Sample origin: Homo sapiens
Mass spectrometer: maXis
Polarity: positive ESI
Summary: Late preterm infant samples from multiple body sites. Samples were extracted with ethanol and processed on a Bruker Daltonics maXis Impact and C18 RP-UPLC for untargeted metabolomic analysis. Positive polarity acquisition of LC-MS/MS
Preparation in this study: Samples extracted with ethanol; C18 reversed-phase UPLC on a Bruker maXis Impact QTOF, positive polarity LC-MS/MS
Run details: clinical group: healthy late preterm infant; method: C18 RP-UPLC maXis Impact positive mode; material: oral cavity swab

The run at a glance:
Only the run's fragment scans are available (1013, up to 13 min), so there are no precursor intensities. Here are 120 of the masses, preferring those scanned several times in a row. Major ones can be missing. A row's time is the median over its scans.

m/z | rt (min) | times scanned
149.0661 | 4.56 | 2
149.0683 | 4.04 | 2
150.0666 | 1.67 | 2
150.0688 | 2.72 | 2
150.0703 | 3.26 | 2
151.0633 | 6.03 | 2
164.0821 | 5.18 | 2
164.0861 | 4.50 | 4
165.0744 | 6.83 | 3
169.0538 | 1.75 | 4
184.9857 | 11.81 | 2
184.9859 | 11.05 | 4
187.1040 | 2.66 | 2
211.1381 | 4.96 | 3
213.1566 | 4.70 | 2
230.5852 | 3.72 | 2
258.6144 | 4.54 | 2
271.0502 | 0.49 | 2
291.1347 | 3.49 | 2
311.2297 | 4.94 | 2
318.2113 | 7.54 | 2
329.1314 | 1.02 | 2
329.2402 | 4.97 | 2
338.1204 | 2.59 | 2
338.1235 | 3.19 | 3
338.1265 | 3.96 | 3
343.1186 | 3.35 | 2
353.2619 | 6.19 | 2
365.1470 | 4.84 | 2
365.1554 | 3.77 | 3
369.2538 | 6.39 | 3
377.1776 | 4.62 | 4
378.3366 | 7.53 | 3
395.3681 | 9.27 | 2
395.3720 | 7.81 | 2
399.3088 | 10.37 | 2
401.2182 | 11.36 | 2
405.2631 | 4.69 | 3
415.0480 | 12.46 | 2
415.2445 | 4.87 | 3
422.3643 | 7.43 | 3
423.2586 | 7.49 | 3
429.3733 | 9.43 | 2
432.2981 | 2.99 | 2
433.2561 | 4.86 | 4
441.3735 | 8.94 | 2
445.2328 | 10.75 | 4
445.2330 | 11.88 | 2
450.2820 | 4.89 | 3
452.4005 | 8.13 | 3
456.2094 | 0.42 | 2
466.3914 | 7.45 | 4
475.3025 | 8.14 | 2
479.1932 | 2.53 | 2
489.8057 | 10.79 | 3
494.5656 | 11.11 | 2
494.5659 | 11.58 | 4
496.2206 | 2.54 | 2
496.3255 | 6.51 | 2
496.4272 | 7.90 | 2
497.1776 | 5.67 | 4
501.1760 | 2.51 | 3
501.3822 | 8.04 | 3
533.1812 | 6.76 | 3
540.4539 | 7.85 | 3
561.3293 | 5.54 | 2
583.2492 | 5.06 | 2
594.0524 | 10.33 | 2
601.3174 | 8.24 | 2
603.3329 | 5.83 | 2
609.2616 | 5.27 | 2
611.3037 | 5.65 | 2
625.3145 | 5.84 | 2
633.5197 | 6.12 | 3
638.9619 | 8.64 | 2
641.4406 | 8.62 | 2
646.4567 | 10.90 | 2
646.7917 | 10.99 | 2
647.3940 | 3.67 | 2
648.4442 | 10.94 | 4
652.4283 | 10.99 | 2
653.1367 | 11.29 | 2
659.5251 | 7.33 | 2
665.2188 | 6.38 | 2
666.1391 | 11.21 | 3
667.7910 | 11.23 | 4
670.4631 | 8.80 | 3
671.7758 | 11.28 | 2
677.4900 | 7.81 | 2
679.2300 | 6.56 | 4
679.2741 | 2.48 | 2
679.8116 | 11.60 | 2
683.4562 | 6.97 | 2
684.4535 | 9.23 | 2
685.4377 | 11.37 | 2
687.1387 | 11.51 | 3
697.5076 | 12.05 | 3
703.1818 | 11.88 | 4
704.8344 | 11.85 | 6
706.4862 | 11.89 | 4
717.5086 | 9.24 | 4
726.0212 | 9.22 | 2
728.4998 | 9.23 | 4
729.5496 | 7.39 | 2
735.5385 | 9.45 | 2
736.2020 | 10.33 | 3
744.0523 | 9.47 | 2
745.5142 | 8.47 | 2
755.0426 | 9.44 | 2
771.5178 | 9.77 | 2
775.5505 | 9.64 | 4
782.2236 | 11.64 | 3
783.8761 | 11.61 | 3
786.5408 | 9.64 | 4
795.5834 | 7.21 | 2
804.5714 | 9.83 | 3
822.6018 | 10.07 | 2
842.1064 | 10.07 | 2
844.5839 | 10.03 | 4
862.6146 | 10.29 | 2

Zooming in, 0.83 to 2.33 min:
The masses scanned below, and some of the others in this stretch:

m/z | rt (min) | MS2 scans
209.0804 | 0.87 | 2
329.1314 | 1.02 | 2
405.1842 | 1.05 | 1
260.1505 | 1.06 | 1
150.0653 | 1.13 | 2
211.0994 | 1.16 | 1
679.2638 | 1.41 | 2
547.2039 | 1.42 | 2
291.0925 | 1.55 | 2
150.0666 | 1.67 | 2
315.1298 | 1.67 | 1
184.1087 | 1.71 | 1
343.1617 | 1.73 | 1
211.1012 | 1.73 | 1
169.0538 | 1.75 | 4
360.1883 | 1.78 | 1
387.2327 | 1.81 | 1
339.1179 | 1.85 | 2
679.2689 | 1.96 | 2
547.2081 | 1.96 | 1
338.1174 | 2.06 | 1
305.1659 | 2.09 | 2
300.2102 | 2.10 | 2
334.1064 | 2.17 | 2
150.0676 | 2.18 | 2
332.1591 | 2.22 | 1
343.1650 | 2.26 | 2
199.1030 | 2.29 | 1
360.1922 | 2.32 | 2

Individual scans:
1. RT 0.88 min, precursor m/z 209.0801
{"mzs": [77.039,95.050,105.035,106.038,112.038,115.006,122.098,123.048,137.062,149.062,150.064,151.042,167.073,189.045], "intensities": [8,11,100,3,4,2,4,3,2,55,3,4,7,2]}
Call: Likely formula C11H12O4 ([M+H]+, ion C11H13O4+). This scan alone may not settle the call. (p = 0.84).
Annotated peaks:
  77.039 = C6H5+
  95.050 = C6H7O+
  105.035 = C7H5O+
  149.062 = C9H9O2+ (loss of C2H4O2)

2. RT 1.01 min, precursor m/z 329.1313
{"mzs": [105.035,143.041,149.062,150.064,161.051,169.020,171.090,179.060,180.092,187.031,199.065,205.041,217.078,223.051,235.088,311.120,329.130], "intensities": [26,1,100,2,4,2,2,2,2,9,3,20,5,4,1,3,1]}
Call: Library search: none. Tentative formulas, best first: C18H21N2O2S+ 0.56. The first would be C18H20N2O2S as [M+H]+. Assuming C18H21N2O2S+: fragments: 223.051 C13H7N2O2+, 205.041 C10H9N2OS+, 187.031 C10H7N2S+, 105.035 C7H5O+.

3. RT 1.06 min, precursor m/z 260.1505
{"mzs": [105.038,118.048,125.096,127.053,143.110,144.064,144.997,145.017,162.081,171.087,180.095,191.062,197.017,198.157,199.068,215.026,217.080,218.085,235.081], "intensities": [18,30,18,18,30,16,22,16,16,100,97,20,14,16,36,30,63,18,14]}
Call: Best ion formula, uncertain: C12H22NO5+. This scan alone may not settle the call. Much of the strong signal is not assigned to this ion.

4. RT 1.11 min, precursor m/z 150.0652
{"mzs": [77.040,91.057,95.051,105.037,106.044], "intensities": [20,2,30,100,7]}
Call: Likely formula C7H7N3O ([M+H]+, ion C7H8N3O+). Much of the strong signal is not assigned to this ion.

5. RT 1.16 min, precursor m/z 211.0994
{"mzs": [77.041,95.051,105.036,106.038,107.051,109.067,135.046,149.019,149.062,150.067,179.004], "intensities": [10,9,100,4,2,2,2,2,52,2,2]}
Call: Best ion formula, uncertain: C11H15O4+. This scan alone may not settle the call. Much of the strong signal is not assigned to this ion.

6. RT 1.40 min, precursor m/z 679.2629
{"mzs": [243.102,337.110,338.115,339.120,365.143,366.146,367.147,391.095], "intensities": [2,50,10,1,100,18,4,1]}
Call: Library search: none. Tentative formulas, best first: C33H43O15+ 0.29.

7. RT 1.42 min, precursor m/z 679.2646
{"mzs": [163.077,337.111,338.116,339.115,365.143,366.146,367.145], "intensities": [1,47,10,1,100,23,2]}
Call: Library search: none. Tentative formulas, best first: C33H43O15+ 0.24.

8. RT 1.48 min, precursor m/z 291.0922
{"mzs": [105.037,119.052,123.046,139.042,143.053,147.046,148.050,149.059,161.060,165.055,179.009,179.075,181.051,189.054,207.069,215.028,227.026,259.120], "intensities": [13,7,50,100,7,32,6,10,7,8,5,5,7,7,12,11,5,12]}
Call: Best ion formula, uncertain: C12H16N2NaO5+. This ion alone may not settle the call. Much of the strong signal is not assigned to this ion.

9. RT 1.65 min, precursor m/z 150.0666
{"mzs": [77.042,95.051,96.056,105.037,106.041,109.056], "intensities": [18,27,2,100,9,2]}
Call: Likely formula C7H7N3O ([M+H]+, ion C7H8N3O+). Much of the strong signal is not assigned to this ion.

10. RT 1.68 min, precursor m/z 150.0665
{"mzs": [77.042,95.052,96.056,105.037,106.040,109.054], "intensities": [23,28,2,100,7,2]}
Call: Likely formula C7H7N3O ([M+H]+, ion C7H8N3O+). Much of the strong signal is not assigned to this ion.

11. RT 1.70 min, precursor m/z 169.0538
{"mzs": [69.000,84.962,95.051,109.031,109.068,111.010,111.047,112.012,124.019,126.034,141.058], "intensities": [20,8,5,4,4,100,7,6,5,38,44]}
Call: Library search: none. No formula scored well. Neutral losses: CO to 141.058.

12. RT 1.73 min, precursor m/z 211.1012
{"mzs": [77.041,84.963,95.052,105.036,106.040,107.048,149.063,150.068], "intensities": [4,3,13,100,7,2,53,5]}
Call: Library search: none. Tentative formulas, best first: C8H19O4S+ 0.11.

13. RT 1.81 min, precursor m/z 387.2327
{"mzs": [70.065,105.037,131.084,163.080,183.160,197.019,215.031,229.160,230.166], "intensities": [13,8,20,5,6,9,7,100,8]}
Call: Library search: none. Tentative formulas, best first: C19H35N2O4S+ 0.23. Small ions: 70.065 C4H8N+.

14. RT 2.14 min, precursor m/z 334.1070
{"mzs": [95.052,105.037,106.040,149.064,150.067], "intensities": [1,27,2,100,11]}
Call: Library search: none. Tentative formulas, best first: C12H20N3O6S+ 0.16.

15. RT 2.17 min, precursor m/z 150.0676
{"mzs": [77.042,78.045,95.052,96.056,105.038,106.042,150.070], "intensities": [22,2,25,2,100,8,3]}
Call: Best ion formula, uncertain: C7H8N3O+. This scan alone may not settle the call. Much of the strong signal is not assigned to this ion.

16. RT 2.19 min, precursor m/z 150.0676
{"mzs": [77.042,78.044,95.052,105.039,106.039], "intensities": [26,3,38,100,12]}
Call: Best ion formula, uncertain: C7H8N3O+. This scan alone may not settle the call. Much of the strong signal is not assigned to this ion.

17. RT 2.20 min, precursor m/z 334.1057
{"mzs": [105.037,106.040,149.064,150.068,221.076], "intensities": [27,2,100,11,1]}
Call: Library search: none. Tentative formulas, best first: C12H20N3O6S+ 0.11.

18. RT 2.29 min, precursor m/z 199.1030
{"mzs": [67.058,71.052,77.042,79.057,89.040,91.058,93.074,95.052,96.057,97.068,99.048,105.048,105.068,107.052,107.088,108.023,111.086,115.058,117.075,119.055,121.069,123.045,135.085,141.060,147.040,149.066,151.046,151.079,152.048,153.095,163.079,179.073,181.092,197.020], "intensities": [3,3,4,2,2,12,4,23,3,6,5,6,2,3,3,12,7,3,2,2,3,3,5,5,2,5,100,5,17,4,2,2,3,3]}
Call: Probably not a sample metabolite as such: calcium adduct ion, CaC9H19O2+. (p = 0.57)

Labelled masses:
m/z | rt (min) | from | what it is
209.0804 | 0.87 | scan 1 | probably C11H12O4 [M+H]+
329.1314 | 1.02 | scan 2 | unknown
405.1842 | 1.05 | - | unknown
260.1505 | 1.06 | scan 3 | tentatively C12H22NO5+ (the spectrum may be mixed)
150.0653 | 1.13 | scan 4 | probably C7H7N3O [M+H]+ (the spectrum may be mixed)
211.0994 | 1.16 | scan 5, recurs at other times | tentatively C11H15O4+ (the spectrum may be mixed) (perhaps background, or a peak's tail)
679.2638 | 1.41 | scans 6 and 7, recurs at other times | unknown (perhaps background, or a peak's tail)
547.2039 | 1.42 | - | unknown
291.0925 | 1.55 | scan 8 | tentatively C12H16N2NaO5+ (the spectrum may be mixed)
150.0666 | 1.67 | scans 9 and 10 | probably C7H7N3O [M+H]+ (the spectrum may be mixed)
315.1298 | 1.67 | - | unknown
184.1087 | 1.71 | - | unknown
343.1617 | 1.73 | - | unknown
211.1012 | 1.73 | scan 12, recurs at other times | unknown (perhaps background, or a peak's tail)
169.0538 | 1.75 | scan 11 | unknown
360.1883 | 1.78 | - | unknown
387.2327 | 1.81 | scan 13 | unknown
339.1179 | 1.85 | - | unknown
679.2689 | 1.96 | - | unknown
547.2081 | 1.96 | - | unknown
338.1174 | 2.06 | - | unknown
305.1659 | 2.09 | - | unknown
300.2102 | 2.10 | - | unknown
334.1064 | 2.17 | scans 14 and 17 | unknown
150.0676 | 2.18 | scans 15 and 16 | tentatively C7H8N3O+ (the spectrum may be mixed)
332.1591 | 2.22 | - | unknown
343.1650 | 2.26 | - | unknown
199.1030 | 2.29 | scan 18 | probably a calcium adduct ion
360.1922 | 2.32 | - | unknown